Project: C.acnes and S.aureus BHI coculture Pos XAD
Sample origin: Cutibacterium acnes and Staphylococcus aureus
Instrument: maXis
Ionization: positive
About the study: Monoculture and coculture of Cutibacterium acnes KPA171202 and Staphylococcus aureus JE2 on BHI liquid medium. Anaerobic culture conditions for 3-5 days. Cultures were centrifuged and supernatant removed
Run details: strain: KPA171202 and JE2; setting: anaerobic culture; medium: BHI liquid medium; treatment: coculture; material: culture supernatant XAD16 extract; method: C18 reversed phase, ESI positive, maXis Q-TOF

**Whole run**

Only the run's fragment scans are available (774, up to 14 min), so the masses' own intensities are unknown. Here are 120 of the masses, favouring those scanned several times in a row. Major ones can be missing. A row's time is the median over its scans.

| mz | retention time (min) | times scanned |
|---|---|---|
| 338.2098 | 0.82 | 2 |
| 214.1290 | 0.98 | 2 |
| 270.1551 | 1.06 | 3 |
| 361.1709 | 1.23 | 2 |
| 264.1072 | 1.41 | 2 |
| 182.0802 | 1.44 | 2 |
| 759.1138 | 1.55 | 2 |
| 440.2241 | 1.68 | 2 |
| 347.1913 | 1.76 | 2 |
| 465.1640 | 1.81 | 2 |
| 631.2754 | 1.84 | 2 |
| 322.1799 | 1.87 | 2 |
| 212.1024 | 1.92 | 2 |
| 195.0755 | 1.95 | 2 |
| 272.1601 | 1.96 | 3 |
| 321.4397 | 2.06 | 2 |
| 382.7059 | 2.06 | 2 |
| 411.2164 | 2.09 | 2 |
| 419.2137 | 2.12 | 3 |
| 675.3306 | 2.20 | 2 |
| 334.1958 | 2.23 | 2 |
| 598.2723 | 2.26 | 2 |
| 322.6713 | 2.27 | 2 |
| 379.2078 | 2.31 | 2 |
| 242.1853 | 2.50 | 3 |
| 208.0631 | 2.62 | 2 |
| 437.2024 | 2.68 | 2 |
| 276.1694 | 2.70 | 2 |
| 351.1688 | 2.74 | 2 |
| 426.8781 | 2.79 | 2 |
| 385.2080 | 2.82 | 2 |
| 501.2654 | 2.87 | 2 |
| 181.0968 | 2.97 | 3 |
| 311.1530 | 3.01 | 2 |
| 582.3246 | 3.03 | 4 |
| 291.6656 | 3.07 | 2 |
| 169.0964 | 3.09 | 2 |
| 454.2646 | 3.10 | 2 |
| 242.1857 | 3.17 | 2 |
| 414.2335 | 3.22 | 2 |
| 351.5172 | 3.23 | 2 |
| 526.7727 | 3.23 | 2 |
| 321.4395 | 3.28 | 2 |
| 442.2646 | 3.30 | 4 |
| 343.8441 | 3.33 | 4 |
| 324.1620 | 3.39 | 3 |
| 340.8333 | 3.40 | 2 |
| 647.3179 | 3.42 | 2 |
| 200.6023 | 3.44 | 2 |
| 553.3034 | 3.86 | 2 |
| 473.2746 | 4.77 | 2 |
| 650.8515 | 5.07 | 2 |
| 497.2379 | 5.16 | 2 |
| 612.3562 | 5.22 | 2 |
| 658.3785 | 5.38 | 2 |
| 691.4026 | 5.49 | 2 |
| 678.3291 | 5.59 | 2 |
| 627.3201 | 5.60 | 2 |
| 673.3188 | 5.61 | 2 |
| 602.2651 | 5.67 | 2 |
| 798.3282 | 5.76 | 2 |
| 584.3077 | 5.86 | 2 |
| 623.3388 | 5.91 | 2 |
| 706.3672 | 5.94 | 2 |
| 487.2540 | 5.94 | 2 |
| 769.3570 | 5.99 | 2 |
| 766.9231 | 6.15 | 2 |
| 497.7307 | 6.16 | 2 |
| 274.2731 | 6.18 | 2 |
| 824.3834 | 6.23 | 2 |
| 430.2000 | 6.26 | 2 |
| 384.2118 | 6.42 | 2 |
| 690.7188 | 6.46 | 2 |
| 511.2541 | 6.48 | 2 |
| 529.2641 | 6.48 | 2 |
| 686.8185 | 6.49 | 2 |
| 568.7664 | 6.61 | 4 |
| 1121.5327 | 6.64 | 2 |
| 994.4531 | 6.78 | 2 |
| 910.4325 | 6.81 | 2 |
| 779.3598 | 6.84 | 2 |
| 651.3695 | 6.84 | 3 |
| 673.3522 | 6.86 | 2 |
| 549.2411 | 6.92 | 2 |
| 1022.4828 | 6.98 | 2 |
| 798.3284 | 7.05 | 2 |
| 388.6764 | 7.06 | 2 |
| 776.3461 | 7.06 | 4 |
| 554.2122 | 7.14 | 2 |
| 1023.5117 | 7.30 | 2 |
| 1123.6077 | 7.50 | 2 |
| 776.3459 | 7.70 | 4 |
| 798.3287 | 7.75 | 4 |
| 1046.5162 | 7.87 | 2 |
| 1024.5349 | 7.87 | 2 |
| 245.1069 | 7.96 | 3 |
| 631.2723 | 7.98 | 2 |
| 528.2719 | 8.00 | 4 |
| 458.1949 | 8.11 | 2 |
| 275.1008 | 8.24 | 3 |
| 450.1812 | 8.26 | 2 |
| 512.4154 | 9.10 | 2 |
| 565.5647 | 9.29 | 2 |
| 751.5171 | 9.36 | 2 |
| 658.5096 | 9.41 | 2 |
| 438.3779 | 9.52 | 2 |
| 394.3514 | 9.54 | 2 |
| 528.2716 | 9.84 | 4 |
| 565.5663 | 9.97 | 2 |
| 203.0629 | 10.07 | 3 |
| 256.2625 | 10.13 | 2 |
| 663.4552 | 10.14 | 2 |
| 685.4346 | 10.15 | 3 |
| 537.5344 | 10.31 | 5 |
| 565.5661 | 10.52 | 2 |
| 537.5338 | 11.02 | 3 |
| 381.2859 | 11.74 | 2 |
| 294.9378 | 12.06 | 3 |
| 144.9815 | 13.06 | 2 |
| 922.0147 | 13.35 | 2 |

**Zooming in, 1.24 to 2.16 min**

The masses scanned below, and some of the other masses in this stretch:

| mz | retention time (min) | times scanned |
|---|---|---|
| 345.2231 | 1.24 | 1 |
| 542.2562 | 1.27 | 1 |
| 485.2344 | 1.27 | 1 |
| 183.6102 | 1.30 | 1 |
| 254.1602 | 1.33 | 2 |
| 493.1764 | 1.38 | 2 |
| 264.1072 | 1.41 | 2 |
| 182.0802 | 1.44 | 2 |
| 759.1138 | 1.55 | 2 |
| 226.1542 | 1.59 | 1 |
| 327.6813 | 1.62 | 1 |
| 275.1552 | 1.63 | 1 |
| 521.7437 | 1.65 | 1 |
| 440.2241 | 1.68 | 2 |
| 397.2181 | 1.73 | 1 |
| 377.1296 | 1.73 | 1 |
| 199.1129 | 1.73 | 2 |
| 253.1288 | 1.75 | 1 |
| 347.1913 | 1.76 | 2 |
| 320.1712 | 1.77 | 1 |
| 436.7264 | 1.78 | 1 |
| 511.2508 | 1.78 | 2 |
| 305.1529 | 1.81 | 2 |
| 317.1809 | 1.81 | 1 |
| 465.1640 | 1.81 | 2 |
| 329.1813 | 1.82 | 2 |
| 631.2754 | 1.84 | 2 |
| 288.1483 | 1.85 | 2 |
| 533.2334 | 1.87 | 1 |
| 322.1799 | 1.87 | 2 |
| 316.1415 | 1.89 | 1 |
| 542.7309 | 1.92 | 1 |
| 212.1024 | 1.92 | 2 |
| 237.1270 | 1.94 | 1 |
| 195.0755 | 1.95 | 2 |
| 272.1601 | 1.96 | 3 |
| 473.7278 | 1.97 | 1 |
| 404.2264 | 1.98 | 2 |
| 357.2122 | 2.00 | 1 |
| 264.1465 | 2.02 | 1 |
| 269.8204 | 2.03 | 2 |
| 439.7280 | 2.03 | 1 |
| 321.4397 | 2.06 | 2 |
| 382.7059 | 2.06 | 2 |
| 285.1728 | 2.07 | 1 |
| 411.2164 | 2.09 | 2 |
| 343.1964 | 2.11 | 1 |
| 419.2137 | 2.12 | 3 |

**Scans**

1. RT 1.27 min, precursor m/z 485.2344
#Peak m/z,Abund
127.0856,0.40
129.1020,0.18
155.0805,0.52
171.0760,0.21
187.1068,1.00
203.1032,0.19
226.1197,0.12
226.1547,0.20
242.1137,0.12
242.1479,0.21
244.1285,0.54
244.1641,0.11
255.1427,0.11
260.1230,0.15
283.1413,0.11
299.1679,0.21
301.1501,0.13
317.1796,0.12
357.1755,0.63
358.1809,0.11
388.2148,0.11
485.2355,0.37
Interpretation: Low-mass fragments fit 129.1020 C6H13N2O+.

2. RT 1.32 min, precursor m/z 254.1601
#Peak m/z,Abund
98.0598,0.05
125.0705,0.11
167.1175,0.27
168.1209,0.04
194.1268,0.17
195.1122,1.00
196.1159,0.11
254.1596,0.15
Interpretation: Tentatively Verpacamide A, NC(N)=NCCCC1NC(=O)C2CCCN2C1=O or a related isomer (C11H19N5O2, [M+H]+). Confidence 0.59. Likely class: Carboxylic acids and derivatives.
Fragment ions: 254.1596 C11H20N5O2+ precursor; 195.1122 C10H15N2O2+ (CH5N3 lost); 194.1268 C10H16N3O+ (CH4N2O lost); 167.1175 C9H15N2O+ (C2H5N3O lost); 125.0705 C6H9N2O+ (C5H11N3O lost); 98.0598 C5H8NO+ (C6H12N4O lost)

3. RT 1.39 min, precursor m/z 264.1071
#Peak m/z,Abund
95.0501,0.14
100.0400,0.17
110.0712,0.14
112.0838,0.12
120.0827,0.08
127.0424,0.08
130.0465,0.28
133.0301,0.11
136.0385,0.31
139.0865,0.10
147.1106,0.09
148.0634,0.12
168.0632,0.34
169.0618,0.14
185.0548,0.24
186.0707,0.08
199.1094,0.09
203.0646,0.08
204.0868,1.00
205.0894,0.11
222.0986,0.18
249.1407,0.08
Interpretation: Likely formula C10H17NO7 ([M+H]+, ion C10H18NO7+). A better scan would help confirm this. Confidence 0.81.
Fragment ions: 204.0868 C8H14NO5+ (C2H4O2 lost); 136.0385 C7H6NO2+; 100.0400 C4H6NO2+ (C6H12O5 lost)

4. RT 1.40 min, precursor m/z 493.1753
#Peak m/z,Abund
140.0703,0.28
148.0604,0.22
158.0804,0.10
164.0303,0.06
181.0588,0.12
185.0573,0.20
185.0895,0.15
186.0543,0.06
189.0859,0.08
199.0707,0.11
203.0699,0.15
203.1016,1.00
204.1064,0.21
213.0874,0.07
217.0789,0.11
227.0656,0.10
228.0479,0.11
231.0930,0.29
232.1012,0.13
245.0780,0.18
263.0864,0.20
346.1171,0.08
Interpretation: Likely formula C18H28N4O12 ([M+H]+, ion C18H29N4O12+). Confidence 0.88. Likely class: Polypeptides.
Fragment ions: 263.0864 C9H15N2O7+; 245.0780 C12H11N3O3+•; 231.0930 C4H15N4O7+; 227.0656 C9H11N2O5+; 213.0874 C9H13N2O4+; 203.1016 C8H15N2O4+; 203.0699 C12H11O3+; 199.0707 C8H11N2O4+; 189.0859 C7H13N2O4+; 186.0543 C11H8NO2+; 185.0573 C10H7N3O+•; 164.0303 C3H6N3O5+; 158.0804 C7H12NO3+; 148.0604 C5H10NO4+; 140.0703 C7H10NO2+
Chance of each structure for C18H28N4O12 [M+H]+: CC(O)C(N)C(=O)NC(CCC(=O)O)C(=O)NC(CC(=O)O)C(=O)NC(CCC(=O)O)C(=O)O (in silico) 12%; other 88%

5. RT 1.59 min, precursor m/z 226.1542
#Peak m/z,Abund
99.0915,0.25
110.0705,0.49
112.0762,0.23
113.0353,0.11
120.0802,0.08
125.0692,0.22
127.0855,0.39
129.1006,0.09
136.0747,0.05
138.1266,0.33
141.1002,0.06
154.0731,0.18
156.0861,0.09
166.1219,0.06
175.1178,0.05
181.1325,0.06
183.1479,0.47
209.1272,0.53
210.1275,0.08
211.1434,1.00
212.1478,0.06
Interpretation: Best ion formula, uncertain: C11H20N3O2+. Confidence 0.85.
Fragment ions: 209.1272 C11H17N2O2+ (NH3 lost); 183.1479 C10H19N2O+ (HNCO lost); 181.1325 C10H17N2O+ (CH3NO lost); 166.1219 C10H16NO+ (CH4N2O lost); 154.0731 C7H10N2O2+•; 138.1266 C9H16N+ (C2H4N2O2 lost); 136.0747 C8H10NO+ (C3H10N2O lost); 127.0855 C6H11N2O+ (C5H9NO lost); 120.0802 C8H10N+ (C3H10N2O2 lost); 112.0762 C6H10NO+ (C5H10N2O lost); 110.0705 C5H8N3+ (C6H12O2 lost); 99.0915 C5H11N2+ (C6H9NO2 lost)

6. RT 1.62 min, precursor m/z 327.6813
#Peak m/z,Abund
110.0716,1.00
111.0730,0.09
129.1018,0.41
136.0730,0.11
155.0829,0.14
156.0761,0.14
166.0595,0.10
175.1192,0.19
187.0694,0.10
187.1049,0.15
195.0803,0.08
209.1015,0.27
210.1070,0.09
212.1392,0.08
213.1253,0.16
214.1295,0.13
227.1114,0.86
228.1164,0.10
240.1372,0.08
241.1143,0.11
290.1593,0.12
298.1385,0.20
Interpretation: Unknown.

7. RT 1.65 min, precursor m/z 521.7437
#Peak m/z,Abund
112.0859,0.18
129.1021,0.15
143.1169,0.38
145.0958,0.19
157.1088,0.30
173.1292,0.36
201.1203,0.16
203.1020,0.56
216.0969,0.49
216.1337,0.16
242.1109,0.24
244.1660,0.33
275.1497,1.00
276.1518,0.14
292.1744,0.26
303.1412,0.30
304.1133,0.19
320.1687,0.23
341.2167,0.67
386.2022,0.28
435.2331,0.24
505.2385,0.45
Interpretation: Low-mass fragments fit 145.0958 C6H13N2O2+, 129.1021 C6H13N2O+, 112.0859 C5H10N3+.

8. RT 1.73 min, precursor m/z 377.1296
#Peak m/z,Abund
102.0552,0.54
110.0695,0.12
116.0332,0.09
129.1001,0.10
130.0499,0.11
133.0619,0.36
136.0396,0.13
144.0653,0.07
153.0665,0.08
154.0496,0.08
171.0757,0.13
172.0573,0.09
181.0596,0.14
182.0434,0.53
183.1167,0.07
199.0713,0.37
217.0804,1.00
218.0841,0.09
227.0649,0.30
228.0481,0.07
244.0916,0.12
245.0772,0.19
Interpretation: Tentatively Asp-Glu-Asn, NC(=O)CC(NC(=O)C(CCC(=O)O)NC(=O)C(N)CC(=O)O)C(=O)O or a related isomer (C13H20N4O9, [M+H]+). Confidence 0.64.
Fragment ions: 245.0772 C9H13N2O6+ (C4H8N2O3 lost); 244.0916 C9H14N3O5+ (C4H7NO4 lost); 227.0649 C9H11N2O5+ (C4H10N2O4 lost); 217.0804 C8H13N2O5+ (C5H8N2O4 lost); 199.0713 C8H11N2O4+ (C5H10N2O5 lost); 182.0434 C8H8NO4+ (C5H13N3O5 lost); 181.0596 C8H9N2O3+ (C5H12N2O6 lost); 171.0757 C7H11N2O3+; 154.0496 C7H8NO3+; 144.0653 C6H10NO3+; 136.0396 C7H6NO2+; 130.0499 C5H8NO3+; 116.0332 C4H6NO3+; 102.0552 C4H8NO2+

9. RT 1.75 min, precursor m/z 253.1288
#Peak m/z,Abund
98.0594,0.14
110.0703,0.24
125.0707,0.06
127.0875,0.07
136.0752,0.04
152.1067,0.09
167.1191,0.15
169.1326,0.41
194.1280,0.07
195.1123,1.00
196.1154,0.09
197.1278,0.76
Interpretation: Tentatively Pro-His, O=C(O)C(Cc1cnc[nH]1)NC(=O)C1CCCN1 or a related isomer (C11H16N4O3, [M+H]+). Confidence 0.51. Likely class: Carboxylic acids and derivatives.
Fragment ions: 197.1278 C10H17N2O2+ (CN2O lost); 195.1123 C10H15N2O2+ (CH2N2O lost); 194.1280 C10H16N3O+ (CHNO2 lost); 169.1326 C9H17N2O+ (C2N2O2 lost); 152.1067 C9H14NO+ (C2H3N3O2 lost); 136.0752 C8H10NO+ (C3H7N3O2 lost); 125.0707 C6H9N2O+ (C5H8N2O2 lost); 110.0703 C5H8N3+ (C6H9NO3 lost); 98.0594 C5H8NO+ (C6H9N3O2 lost)
Chance of each structure for C11H16N4O3 [M+H]+: Pro-His, O=C(O)C(Cc1cnc[nH]1)NC(=O)C1CCCN1 39%; Histidylproline, NC(Cc1c[nH]cn1)C(=O)N1CCCC1C(=O)O 6%; other 55%

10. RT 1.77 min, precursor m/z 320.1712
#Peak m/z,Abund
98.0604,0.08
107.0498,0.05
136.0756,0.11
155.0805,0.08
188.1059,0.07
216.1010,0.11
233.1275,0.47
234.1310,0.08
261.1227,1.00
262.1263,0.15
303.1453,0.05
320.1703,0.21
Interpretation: Tentatively N=C(N)NCCCC1NC(=O)C(Cc2ccc(O)cc2)NC1=O or a related isomer (C15H21N5O3, [M+H]+). Confidence 0.66.
Fragment ions: 320.1703 C15H22N5O3+ precursor; 303.1453 C15H19N4O3+ (NH3 lost); 261.1227 C14H17N2O3+ (CH5N3 lost); 233.1275 C13H17N2O2+ (C2H5N3O lost); 216.1010 C13H14NO2+ (C2H8N4O lost); 188.1059 C12H14NO+ (C3H8N4O2 lost); 155.0805 C7H11N2O2+ (C8H11N3O lost); 136.0756 C8H10NO+ (C7H12N4O2 lost); 107.0498 C7H7O+; 98.0604 C5H8NO+

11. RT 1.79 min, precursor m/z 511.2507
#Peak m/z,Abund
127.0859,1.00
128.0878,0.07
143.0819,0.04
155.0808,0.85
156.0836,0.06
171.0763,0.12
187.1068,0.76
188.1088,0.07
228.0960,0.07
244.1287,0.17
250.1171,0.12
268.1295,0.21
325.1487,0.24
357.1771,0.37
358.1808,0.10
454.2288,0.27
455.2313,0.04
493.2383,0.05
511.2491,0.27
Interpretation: Tentatively CC(NC(=O)C1CCCN1C(=O)CNC(=O)C1CC(O)CN1C(=O)C1CCCN1C(=O)CN)C(=O)O or a related isomer (C22H34N6O8, [M+H]+). Confidence 0.57. Likely class: Polypeptides.
Fragment ions: 511.2491 C22H35N6O8+ precursor; 493.2383 C22H33N6O7+ (H2O lost); 454.2288 C20H32N5O7+ (C2H3NO lost); 325.1487 C14H21N4O5+ (C8H14N2O3 lost); 250.1171 C12H16N3O3+; 244.1287 C10H18N3O4+; 187.1068 C8H15N2O3+; 171.0763 C7H11N2O3+; 155.0808 C7H11N2O2+; 143.0819 C6H11N2O2+; 127.0859 C6H11N2O+

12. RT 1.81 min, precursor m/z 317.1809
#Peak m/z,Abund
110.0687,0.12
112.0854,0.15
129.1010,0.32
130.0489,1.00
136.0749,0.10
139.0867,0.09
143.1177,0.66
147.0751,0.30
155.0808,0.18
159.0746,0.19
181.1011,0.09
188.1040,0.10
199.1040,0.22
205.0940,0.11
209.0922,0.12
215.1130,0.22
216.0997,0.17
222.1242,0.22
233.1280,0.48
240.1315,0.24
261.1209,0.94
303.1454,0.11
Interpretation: Likely formula C13H24N4O5 ([M+H]+, ion C13H25N4O5+). Confidence 0.76.
Fragment ions: 222.1242 C11H16N3O2+; 215.1130 C8H15N4O3+ (C5H10O2 lost); 209.0922 C10H13N2O3+; 199.1040 C4H15N4O5+ (C9H10 lost); 155.0808 C7H11N2O2+ (C6H14N2O3 lost); 147.0751 C5H11N2O3+ (C8H14N2O2 lost); 143.1177 C7H15N2O+ (C6H10N2O4 lost); 139.0867 C7H11N2O+ (C6H14N2O4 lost); 136.0749 C8H10NO+ (C5H15N3O4 lost); 130.0489 C5H8NO3+ (C8H17N3O2 lost); 129.1010 C6H13N2O+ (C7H12N2O4 lost)

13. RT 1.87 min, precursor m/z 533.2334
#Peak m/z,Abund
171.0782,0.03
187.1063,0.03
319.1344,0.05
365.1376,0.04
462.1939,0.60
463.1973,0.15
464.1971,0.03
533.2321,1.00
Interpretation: Comes out with scan 11, and the two masses fit one molecule, C22H34N6O8, as [M+H]+ there and [M+Na]+ here. [M+Na]+ of C22H34N6O8; probably CC(NC(=O)C1CCCN1C(=O)CNC(=O)C1CC(O)CN1C(=O)C1CCCN1C(=O)CN)C(=O)O or a near isomer. Confidence 0.72.
Fragment ions: 533.2321 C22H34N6NaO8+ precursor; 365.1376 C9H22N6NaO8+ (C13H12 lost); 187.1063 C8H15N2O3+; 171.0782 C10H12NaO+

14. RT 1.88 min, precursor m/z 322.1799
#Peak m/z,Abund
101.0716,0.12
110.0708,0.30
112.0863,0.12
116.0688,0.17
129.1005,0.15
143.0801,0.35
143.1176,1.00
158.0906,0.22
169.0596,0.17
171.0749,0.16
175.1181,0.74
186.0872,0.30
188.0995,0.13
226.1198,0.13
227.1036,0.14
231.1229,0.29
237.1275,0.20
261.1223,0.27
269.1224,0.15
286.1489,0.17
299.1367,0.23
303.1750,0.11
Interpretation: Low-mass fragments fit 143.1176 C7H15N2O+, 101.0716 C4H9N2O+.

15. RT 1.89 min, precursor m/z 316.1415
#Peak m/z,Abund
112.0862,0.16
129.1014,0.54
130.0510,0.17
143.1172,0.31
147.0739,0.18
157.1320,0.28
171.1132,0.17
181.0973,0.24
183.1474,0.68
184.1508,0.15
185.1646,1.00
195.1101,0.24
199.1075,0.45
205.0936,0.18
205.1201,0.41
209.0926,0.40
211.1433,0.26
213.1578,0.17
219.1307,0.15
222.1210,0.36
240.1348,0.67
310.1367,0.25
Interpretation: Low-mass fragments fit 112.0862 C5H10N3+. Ranked ion formulas (unconfirmed): C13H23N3O4P+ 0.10.

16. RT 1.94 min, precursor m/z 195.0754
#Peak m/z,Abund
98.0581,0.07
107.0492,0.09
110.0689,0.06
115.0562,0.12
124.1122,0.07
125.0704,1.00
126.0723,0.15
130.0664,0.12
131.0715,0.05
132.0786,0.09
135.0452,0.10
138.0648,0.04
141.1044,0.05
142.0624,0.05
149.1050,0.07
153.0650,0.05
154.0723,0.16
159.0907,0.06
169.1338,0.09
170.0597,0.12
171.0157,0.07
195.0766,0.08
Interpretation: Likely formula C9H10N2O3 ([M+H]+, ion C9H11N2O3+). A better scan would help confirm this. Confidence 0.78.
Fragment ions: 195.0766 C9H11N2O3+ precursor; 154.0723 C7H10N2O2+•; 153.0650 C7H9N2O2+ (C2H2O lost); 125.0704 C6H9N2O+ (C3H2O2 lost); 107.0492 C7H7O+ (C2H4N2O2 lost)

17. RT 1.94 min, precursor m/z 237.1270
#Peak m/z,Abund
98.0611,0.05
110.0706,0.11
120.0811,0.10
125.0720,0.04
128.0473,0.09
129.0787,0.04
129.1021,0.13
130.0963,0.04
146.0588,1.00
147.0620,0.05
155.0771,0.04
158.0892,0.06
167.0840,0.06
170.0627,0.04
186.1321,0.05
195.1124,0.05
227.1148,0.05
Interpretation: Low-mass fragments fit 129.1021 C6H13N2O+.

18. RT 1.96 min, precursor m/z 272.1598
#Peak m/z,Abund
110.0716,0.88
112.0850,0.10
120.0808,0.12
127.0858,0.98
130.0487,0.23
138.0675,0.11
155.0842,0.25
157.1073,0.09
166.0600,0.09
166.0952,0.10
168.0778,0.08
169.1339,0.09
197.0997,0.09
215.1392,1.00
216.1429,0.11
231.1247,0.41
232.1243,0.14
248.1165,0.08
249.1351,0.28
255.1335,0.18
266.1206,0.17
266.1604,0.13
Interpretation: Likely formula C12H21N3O4 ([M+H]+, ion C12H22N3O4+). Confidence 0.85.
Fragment ions: 255.1335 C12H19N2O4+ (NH3 lost); 215.1392 C10H19N2O3+ (C2H3NO lost); 169.1339 C9H17N2O+ (C3H5NO3 lost); 138.0675 C8H10O2+•; 130.0487 C5H8NO3+ (C7H14N2O lost); 127.0858 C6H11N2O+ (C6H11NO3 lost); 120.0808 C8H10N+ (C4H12N2O4 lost); 110.0716 C5H8N3+ (C7H14O4 lost)
Chance of each structure for C12H21N3O4 [M+H]+: Gly-Pro-Val, CC(C)C(NC(=O)C1CCCN1C(=O)CN)C(=O)O 29%; other 71%

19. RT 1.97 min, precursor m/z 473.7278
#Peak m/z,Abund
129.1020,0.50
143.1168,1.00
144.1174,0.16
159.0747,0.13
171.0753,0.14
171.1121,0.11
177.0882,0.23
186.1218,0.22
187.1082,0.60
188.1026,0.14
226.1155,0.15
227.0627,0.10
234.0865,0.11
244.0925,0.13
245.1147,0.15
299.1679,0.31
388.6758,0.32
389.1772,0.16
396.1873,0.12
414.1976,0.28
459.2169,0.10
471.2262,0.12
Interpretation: Low-mass fragments fit 171.0753 C7H11N2O3+, 129.1020 C6H13N2O+.

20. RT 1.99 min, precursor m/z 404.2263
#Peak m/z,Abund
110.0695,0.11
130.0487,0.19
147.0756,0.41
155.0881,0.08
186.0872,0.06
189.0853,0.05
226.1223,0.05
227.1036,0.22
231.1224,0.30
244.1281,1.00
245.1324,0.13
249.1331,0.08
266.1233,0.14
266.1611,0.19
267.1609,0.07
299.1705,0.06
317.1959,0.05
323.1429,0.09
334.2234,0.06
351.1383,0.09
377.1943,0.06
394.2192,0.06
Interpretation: Low-mass fragments fit 147.0756 C5H11N2O3+, 130.0487 C5H8NO3+.

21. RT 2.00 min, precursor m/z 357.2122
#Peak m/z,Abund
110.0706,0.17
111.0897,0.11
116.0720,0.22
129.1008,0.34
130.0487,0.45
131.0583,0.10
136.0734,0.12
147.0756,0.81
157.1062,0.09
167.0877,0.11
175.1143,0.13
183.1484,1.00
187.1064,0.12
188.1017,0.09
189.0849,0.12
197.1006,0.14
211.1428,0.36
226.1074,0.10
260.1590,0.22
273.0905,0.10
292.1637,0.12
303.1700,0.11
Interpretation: Best ion formula, uncertain: C16H29N4O5+. Confidence 0.61.
Fragment ions: 292.1637 C15H22N3O3+; 260.1590 C11H22N3O4+ (C5H7NO lost); 226.1074 C11H16NO4+ (C5H13N3O lost); 211.1428 C11H19N2O2+ (C5H10N2O3 lost); 188.1017 C7H14N3O3+ (C9H15NO2 lost); 187.1064 C8H15N2O3+ (C8H14N2O2 lost); 183.1484 C10H19N2O+ (C6H10N2O4 lost); 147.0756 C5H11N2O3+; 130.0487 C5H8NO3+; 129.1008 C6H13N2O+; 110.0706 C5H8N3+

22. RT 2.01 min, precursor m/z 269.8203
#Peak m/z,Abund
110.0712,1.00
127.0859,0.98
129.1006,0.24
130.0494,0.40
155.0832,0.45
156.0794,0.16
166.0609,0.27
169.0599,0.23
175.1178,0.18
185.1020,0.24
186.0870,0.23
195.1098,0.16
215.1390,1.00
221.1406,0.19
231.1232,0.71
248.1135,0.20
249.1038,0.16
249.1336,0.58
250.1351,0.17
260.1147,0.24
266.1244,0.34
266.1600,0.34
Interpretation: No confident match or formula.

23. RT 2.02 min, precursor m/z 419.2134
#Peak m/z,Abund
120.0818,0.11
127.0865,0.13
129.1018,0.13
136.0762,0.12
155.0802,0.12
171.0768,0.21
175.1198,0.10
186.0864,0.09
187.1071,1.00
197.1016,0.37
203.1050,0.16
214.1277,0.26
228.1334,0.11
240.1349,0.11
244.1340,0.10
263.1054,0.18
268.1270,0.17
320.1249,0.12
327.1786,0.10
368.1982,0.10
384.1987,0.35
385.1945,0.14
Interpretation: Low-mass fragments fit 136.0762 C8H10NO+, 127.0865 C6H11N2O+.

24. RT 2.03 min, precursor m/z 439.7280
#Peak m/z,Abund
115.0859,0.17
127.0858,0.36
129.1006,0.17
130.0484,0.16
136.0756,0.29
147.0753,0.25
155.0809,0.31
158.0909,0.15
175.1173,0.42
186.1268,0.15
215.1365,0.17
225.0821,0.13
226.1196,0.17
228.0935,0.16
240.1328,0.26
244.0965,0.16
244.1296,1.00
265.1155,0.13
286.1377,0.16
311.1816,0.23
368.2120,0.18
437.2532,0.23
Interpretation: Low-mass fragments fit 147.0753 C5H11N2O3+, 136.0756 C8H10NO+, 115.0859 C5H11N2O+.

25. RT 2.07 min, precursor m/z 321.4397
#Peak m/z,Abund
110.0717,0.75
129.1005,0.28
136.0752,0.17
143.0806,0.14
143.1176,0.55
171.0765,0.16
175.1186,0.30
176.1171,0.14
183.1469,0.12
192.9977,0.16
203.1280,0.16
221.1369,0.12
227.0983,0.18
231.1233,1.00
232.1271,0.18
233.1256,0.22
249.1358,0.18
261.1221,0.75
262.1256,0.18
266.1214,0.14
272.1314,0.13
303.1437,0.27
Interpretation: Unassigned.

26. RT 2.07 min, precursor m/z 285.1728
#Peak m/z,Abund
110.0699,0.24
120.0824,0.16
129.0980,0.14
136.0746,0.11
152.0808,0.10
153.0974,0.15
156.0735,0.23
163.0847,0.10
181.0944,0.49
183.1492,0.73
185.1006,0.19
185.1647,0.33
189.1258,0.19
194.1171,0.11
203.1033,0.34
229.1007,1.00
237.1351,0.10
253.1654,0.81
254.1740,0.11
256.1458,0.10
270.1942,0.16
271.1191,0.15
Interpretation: Low-mass fragments fit 152.0808 C7H10N3O+.

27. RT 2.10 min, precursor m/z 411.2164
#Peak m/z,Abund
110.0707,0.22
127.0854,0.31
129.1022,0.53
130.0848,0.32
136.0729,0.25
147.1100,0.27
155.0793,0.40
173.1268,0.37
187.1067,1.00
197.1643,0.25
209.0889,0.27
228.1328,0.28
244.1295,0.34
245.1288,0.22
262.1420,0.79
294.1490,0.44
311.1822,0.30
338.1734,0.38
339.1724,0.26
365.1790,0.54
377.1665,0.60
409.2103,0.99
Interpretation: Low-mass fragments fit 129.1022 C6H13N2O+.

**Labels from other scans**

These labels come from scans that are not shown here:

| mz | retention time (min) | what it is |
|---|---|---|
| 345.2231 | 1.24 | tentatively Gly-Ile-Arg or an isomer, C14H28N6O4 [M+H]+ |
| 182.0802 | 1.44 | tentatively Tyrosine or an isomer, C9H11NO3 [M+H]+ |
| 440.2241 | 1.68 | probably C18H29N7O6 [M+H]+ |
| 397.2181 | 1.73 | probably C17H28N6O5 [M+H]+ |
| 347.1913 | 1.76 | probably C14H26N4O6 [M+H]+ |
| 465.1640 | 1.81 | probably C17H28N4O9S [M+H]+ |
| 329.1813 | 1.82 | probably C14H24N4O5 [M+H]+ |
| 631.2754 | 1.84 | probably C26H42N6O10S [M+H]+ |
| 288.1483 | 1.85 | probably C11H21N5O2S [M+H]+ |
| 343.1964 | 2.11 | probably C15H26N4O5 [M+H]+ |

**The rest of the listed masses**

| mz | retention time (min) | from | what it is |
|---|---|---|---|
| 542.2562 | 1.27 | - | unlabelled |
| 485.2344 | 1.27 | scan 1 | unlabelled |
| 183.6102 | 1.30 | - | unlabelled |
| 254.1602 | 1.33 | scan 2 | tentatively Verpacamide A or an isomer, C11H19N5O2 [M+H]+ |
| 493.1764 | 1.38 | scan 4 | probably C18H28N4O12 [M+H]+ |
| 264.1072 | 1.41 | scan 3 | probably C10H17NO7 [M+H]+ |
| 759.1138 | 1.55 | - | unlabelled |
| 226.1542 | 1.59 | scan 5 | tentatively C11H20N3O2+ |
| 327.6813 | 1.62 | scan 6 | unlabelled |
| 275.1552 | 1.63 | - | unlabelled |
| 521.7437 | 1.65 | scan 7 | unlabelled |
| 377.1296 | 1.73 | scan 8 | tentatively Asp-Glu-Asn or an isomer, C13H20N4O9 [M+H]+ |
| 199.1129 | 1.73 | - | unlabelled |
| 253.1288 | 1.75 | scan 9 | tentatively Pro-His or an isomer, C11H16N4O3 [M+H]+ |
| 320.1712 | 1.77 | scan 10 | tentatively N=C(N)NCCCC1NC(=O)C(Cc2ccc(O)cc2)NC1=O or an isomer, C15H21N5O3 [M+H]+ |
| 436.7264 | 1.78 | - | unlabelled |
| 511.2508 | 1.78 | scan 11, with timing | probably [M+H]+ of the molecule that gives 533.2334 (C22H34N6O8) |
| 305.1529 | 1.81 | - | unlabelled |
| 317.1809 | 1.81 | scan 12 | probably C13H24N4O5 [M+H]+ |
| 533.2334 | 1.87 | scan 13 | likely CC(NC(=O)C1CCCN1C(=O)CNC(=O)C1CC(O)CN1C(=O)C1CCCN1C(=O)CN)C(=O)O or an isomer, C22H34N6O8 [M+Na]+ |
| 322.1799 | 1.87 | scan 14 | unlabelled |
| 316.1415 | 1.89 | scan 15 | unlabelled |
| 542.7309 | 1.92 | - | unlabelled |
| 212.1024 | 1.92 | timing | probably [M+NH4]+ of the molecule that gives 195.0755 (C9H10N2O3) |
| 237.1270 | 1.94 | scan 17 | unlabelled |
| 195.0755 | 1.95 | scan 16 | probably C9H10N2O3 [M+H]+ |
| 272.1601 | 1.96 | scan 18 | probably C12H21N3O4 [M+H]+ |
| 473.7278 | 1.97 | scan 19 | unlabelled |
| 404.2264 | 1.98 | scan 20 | unlabelled |
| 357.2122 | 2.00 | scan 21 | tentatively C16H29N4O5+ |
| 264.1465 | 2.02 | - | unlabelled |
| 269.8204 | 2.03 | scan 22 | unlabelled |
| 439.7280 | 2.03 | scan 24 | unlabelled |
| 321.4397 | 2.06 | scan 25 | unlabelled |
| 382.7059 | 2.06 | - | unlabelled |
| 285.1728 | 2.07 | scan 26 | unlabelled |
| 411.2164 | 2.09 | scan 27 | unlabelled |
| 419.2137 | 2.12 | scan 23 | unlabelled |

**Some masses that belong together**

- At 1.87 min, 2 masses probably come from one molecule, likely CC(NC(=O)C1CCCN1C(=O)CNC(=O)C1CC(O)CN1C(=O)C1CCCN1C(=O)CN)C(=O)O or an isomer (C22H34N6O8): 533.2334 [M+Na]+ and 511.2508 [M+H]+.
- At 1.95 min, 2 masses probably come from one molecule, C9H10N2O3: 195.0755 [M+H]+ and 212.1024 [M+NH4]+.